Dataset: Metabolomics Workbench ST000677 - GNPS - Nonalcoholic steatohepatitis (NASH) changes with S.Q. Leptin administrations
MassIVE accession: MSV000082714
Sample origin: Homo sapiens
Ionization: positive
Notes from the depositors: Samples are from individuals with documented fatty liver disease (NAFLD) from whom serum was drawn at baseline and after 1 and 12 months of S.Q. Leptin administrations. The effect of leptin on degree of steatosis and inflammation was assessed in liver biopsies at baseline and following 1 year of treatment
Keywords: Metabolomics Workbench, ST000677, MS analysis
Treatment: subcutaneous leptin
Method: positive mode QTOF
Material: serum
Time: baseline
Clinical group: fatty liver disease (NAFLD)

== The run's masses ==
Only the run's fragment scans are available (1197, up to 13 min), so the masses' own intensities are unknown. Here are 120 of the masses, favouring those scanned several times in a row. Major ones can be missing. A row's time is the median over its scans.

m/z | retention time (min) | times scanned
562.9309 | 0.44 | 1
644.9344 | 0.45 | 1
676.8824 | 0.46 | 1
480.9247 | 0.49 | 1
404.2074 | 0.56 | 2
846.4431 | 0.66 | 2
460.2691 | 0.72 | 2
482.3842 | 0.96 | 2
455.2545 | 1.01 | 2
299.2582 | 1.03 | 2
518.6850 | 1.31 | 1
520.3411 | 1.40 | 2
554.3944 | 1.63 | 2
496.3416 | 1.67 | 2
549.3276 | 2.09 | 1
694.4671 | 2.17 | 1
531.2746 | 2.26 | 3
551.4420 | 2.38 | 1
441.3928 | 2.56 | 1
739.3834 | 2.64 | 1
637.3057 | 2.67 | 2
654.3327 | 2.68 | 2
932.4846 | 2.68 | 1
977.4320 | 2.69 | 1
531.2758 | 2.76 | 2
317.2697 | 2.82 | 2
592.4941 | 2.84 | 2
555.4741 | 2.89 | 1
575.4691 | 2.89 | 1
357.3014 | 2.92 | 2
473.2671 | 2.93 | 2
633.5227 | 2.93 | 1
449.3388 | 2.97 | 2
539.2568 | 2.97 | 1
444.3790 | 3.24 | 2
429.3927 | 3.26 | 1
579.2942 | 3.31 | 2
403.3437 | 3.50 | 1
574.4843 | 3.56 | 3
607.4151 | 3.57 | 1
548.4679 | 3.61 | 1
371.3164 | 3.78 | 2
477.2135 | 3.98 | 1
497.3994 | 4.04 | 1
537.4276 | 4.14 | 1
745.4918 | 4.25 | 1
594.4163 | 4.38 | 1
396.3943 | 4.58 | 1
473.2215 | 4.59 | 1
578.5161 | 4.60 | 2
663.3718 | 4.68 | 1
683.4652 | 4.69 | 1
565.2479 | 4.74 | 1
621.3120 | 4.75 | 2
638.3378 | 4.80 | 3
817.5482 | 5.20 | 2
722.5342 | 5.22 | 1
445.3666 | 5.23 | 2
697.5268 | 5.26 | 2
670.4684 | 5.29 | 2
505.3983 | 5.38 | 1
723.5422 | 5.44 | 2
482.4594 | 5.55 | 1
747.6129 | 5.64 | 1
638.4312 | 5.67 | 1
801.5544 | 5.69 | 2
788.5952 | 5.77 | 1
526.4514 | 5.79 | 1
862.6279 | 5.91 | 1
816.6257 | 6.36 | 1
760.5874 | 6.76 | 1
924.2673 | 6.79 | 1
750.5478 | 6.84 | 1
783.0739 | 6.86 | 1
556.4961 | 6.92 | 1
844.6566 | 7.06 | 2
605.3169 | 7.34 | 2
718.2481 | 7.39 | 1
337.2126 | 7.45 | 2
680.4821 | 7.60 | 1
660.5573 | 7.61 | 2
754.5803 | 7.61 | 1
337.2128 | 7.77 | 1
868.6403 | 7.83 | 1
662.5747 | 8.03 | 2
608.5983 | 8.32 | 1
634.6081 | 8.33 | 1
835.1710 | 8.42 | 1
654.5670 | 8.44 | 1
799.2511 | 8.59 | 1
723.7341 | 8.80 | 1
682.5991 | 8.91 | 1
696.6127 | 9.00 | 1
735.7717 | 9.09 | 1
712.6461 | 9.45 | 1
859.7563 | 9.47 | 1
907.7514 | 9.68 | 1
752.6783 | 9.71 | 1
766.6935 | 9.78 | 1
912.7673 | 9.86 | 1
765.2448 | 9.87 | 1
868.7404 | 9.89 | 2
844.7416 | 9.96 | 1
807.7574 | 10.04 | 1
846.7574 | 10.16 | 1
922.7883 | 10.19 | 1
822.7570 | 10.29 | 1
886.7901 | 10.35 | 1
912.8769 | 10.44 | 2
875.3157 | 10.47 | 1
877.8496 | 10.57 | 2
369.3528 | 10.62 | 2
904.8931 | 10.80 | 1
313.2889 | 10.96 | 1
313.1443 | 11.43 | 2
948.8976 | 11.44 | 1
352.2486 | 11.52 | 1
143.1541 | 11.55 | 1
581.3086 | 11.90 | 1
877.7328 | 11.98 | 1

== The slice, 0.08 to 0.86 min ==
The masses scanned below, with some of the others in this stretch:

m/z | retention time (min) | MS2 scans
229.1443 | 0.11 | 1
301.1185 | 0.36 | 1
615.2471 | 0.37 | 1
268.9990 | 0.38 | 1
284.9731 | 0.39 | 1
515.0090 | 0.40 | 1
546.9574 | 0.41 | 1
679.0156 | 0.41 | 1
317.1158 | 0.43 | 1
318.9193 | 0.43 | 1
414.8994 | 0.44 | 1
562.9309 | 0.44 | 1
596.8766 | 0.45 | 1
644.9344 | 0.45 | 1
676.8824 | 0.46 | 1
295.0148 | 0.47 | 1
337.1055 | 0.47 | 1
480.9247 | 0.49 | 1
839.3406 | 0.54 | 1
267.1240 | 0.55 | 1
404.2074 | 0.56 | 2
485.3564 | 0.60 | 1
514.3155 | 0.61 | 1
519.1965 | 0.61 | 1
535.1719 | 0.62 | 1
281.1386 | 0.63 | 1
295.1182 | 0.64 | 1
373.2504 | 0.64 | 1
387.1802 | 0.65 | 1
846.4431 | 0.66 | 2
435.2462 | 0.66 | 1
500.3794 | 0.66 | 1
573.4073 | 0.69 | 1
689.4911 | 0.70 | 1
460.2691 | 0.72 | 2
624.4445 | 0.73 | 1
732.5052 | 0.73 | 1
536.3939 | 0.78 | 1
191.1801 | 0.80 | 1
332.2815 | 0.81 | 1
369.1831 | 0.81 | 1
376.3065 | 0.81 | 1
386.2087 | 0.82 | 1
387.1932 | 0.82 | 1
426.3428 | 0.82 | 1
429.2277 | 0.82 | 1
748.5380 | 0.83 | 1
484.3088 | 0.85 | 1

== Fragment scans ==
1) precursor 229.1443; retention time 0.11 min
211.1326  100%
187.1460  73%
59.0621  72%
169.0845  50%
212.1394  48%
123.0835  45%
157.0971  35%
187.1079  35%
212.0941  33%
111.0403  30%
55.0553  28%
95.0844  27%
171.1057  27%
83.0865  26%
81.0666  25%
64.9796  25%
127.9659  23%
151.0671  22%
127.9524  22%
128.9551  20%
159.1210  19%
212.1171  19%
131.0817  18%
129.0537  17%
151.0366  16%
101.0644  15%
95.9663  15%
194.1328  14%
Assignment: Neutral losses: NH3 to 212.1171, H2O to 211.1326, C6H10O4 to 83.0865. Small ions: 83.0865 C6H11+, 55.0553 C4H7+.

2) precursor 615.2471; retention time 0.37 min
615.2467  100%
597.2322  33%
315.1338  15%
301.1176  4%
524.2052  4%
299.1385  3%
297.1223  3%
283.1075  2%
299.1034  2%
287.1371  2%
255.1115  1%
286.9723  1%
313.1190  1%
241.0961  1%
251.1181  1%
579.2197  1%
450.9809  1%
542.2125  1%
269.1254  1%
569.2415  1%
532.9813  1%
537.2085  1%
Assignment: C33H35N4O8+; most likely C33H34N4O8 as [M+H]+. No structure assigned. Likely class: Tetrapyrroles and derivatives.
Annotated peaks:
- 615.2467: C33H35N4O8+ (precursor)
- 597.2322: C33H33N4O7+ (H2O lost)
- 315.1338: C17H19N2O4+
- 301.1176: C16H17N2O4+
- 299.1385: C17H19N2O3+
- 299.1034: C16H15N2O4+
- 297.1223: C17H17N2O3+
- 283.1075: C16H15N2O3+
- 255.1115: C15H15N2O2+

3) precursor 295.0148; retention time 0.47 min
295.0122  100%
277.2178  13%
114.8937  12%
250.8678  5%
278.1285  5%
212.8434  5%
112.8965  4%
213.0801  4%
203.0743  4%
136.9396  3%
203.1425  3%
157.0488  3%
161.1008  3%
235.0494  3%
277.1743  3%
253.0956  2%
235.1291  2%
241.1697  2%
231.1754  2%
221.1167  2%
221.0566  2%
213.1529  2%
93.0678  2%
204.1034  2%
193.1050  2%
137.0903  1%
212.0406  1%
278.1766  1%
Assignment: Unknown.

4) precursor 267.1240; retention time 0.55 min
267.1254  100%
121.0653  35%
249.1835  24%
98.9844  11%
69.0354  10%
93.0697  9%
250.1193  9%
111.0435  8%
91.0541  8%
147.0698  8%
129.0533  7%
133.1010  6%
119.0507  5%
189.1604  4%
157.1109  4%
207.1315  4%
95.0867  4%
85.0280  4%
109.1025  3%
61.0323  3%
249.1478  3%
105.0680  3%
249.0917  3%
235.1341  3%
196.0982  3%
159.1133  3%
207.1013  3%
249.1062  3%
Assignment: Neutral losses: C6H10O4 to 121.0653. Small ions: 133.1010 C10H13+, 121.0653 C8H9O+, 93.0697 C7H9+, 91.0541 C7H7+, 85.0280 C4H5O2+. Often a marker: 91.0541 (benzyl or tropylium); isomers are possible.

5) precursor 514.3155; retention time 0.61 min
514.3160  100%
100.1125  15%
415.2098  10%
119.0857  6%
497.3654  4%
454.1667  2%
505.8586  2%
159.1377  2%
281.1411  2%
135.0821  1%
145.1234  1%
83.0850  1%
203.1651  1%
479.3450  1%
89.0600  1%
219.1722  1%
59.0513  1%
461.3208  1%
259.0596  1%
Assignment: Small ions: 145.1234 C8H17O2+, 119.0857 C9H11+, 100.1125 C6H14N+, 89.0600 C4H9O2+, 83.0850 C6H11+.

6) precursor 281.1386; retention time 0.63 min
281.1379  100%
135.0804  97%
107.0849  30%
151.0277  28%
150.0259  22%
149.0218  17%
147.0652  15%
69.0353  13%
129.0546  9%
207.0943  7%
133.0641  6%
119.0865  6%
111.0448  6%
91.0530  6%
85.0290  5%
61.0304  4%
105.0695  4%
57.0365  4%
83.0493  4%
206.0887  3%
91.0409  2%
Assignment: C15H21O5+; most likely C15H20O5 as [M+H]+. No structure assigned.
Annotated peaks:
- 281.1379: C15H21O5+ (precursor)
- 147.0652: C6H11O4+
- 135.0804: C9H11O+
- 133.0641: C9H9O+
- 129.0546: C6H9O3+
- 119.0865: C9H11+
- 111.0448: C6H7O2+
- 107.0849: C8H11+
- 85.0290: C4H5O2+

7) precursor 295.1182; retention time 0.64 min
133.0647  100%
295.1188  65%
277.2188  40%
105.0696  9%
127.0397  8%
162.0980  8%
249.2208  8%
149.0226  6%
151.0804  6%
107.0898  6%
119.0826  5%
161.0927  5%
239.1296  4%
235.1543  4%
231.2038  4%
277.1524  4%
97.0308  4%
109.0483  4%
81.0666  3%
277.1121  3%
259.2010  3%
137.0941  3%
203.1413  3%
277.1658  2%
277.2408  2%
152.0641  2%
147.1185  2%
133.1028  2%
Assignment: Neutral losses: C6H10O5 to 133.0647. Small ions: 127.0397 C6H7O3+, 105.0696 C8H9+.

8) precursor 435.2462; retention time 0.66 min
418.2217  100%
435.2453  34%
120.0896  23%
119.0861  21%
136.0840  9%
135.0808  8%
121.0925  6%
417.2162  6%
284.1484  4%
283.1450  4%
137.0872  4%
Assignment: Tentative formulas, best first: C21H36N2NaO6+ 0.16. Small ions: 135.0808 C9H11O+, 119.0861 C9H11+.

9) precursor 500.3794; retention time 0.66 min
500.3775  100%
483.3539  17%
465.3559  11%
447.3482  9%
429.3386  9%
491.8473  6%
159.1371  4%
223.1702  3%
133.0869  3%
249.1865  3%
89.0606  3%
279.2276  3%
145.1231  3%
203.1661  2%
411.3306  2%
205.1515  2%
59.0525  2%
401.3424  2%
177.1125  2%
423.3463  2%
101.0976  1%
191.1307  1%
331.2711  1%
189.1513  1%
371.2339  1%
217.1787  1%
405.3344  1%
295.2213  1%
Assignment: Neutral losses: NH3 to 483.3539. Small ions: 145.1231 C8H17O2+, 133.0869 C6H13O3+, 89.0606 C4H9O2+. Often a marker: 133.0869 (polyethylene glycol unit), 89.0606 (polyethylene glycol unit); isomers are possible.

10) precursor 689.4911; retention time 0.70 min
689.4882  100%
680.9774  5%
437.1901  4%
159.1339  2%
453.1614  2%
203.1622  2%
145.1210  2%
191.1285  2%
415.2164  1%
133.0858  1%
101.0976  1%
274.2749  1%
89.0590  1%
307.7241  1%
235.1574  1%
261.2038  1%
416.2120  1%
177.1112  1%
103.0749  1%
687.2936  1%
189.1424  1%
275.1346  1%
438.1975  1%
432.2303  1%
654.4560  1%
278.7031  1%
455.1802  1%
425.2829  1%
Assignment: Small ions: 89.0590 C4H9O2+. Often a marker: 89.0590 (polyethylene glycol unit); isomers are possible.

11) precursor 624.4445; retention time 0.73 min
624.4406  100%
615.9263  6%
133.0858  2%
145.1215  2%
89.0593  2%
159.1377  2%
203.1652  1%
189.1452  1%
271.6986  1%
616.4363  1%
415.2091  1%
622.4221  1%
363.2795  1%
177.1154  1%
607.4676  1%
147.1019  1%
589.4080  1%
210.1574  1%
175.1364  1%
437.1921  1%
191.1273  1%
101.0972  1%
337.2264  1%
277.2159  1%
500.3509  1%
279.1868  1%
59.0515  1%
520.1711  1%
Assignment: Neutral losses: H2O + NH3 to 589.4080. Small ions: 101.0972 C6H13O+, 89.0593 C4H9O2+. Often a marker: 89.0593 (polyethylene glycol unit); isomers are possible.

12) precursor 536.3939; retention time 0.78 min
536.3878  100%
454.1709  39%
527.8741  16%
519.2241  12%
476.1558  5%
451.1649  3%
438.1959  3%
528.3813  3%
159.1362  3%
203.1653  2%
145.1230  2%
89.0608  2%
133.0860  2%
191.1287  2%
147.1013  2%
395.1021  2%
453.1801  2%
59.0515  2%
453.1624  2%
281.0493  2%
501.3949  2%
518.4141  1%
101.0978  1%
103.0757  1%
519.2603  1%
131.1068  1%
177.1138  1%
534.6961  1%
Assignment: Small ions: 145.1230 C8H17O2+, 89.0608 C4H9O2+.

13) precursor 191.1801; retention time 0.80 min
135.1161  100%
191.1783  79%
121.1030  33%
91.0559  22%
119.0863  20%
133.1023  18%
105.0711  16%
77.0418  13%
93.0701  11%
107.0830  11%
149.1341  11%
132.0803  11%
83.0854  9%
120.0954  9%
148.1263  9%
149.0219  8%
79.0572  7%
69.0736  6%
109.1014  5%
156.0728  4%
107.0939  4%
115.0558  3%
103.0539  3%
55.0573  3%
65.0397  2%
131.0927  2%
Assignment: Composition C14H23+; not identified further. This scan alone may not settle the call.
Annotated peaks:
- 191.1783: C14H23+ (precursor)
- 135.1161: C10H15+ (C4H8 lost)
- 133.1023: C10H13+ (C4H10 lost)
- 119.0863: C9H11+ (C5H12 lost)
- 109.1014: C8H13+ (C6H10 lost)
- 93.0701: C7H9+ (C7H14 lost)
- 83.0854: C6H11+

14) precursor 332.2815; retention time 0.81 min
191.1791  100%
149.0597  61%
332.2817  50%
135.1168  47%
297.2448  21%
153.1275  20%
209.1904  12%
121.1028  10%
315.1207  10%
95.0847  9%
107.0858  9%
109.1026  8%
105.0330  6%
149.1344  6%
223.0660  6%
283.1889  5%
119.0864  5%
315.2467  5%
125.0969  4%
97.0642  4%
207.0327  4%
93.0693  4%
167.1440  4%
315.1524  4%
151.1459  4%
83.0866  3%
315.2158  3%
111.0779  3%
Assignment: C18H38NO4+; most likely C18H34O4 as [M+NH4]+. No structure assigned.

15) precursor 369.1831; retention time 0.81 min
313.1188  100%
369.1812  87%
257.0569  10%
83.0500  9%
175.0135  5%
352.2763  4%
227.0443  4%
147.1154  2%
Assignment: Best ion formula, uncertain: C21H25N2O4+.
Annotated peaks:
- 369.1812: C21H25N2O4+ (precursor)
- 313.1188: C17H17N2O4+ (C4H8 lost)
- 257.0569: C13H9N2O4+
- 83.0500: C5H7O+

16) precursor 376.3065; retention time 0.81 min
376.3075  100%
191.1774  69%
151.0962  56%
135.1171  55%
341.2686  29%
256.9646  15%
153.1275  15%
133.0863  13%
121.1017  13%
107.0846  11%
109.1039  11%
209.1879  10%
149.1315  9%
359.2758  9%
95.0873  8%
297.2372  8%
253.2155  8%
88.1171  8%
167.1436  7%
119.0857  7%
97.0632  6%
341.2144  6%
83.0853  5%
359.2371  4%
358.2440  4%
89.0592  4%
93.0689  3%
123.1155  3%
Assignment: Best ion formula, uncertain: C20H42NO5+.
Annotated peaks:
- 376.3075: C20H42NO5+ (precursor)
- 341.2686: C20H37O4+ (H2O + NH3 lost)
- 167.1436: C11H19O+
- 153.1275: C10H17O+
- 151.0962: C6H15O4+
- 135.1171: C10H15+
- 121.1017: C9H13+
- 119.0857: C9H11+
- 107.0846: C8H11+
- 93.0689: C7H9+
- 83.0853: C6H11+

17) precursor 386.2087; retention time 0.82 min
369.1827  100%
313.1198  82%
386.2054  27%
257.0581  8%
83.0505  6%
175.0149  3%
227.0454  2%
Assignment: Best ion formula, uncertain: C19H33NO5P+.
Annotated peaks:
- 386.2054: C19H33NO5P+ (precursor)
- 369.1827: C19H30O5P+ (NH3 lost)
- 313.1198: C15H22O5P+ (C4H11N lost)
- 257.0581: C11H14O5P+

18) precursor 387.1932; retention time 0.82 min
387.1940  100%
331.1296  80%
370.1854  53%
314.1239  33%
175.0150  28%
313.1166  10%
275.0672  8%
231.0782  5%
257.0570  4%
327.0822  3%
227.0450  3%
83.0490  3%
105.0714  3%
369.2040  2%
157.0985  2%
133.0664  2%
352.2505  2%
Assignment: Best ion formula, uncertain: C21H27N2O5+. Another ion of the same compound would help confirm this.
Annotated peaks:
- 387.1940: C21H27N2O5+ (precursor)
- 331.1296: C17H19N2O5+ (C4H8 lost)
- 313.1166: C17H17N2O4+ (C4H10O lost)
- 275.0672: C13H11N2O5+
- 257.0570: C13H9N2O4+
- 227.0450: C12H7N2O3+
- 83.0490: C5H7O+

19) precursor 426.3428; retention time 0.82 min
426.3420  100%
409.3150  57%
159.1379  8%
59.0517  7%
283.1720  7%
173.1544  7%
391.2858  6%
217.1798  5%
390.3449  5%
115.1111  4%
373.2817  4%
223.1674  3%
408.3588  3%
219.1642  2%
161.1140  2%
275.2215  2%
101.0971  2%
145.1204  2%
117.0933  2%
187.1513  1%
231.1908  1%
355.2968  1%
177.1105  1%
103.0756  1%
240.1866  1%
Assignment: Neutral losses: NH3 to 409.3150. Small ions: 173.1544 C10H21O2+.

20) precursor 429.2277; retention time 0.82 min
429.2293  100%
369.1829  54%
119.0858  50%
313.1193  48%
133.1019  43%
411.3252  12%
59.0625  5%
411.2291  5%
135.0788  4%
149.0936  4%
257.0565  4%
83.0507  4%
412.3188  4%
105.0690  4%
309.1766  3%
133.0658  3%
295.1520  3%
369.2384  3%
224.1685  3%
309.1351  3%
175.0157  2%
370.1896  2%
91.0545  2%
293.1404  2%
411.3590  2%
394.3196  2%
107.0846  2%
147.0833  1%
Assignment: Small ions: 133.1019 C10H13+, 119.0858 C9H11+.

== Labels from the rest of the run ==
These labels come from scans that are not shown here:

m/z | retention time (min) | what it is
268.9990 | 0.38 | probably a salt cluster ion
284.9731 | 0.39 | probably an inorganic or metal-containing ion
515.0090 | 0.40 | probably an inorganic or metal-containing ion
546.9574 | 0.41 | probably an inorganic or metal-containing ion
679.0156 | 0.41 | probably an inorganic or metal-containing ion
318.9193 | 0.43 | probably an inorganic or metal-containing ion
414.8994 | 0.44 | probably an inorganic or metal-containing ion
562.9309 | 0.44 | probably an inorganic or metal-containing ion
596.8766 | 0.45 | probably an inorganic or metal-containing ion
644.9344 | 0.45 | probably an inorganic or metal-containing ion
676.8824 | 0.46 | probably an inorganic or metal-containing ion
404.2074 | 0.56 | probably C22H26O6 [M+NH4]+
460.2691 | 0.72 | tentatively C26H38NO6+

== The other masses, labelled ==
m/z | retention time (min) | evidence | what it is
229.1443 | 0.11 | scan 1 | unassigned
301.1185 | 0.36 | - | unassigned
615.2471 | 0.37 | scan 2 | probably C33H34N4O8 [M+H]+
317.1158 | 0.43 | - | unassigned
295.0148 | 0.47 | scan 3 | unassigned
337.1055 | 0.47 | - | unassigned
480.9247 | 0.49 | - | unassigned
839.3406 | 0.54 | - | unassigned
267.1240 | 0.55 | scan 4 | unassigned
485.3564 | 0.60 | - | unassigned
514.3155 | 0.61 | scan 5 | unassigned
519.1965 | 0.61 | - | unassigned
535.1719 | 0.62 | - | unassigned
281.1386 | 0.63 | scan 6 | probably C15H20O5 [M+H]+
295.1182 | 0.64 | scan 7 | unassigned
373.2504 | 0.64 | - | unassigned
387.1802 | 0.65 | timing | probably [M+H]+ of the molecule that gives 404.2074 (C22H26O6)
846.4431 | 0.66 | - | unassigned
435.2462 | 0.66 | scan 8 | unassigned
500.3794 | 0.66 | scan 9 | unassigned
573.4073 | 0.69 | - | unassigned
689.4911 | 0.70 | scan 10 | unassigned
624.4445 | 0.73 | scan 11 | unassigned
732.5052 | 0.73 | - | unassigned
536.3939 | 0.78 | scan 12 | unassigned
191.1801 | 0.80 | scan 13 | probably C14H23+
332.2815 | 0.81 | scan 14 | probably C18H34O4 [M+NH4]+
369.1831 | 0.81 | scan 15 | tentatively C21H25N2O4+
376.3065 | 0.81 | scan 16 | tentatively C20H42NO5+
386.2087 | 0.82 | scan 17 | tentatively C19H33NO5P+
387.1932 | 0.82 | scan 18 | tentatively C21H27N2O5+
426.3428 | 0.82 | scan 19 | unassigned
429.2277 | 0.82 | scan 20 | unassigned
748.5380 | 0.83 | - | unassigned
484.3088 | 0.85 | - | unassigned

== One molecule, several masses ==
- At 0.56 min, 2 masses probably come from one molecule, C22H26O6: 404.2074 [M+NH4]+ and 387.1802 [M+H]+.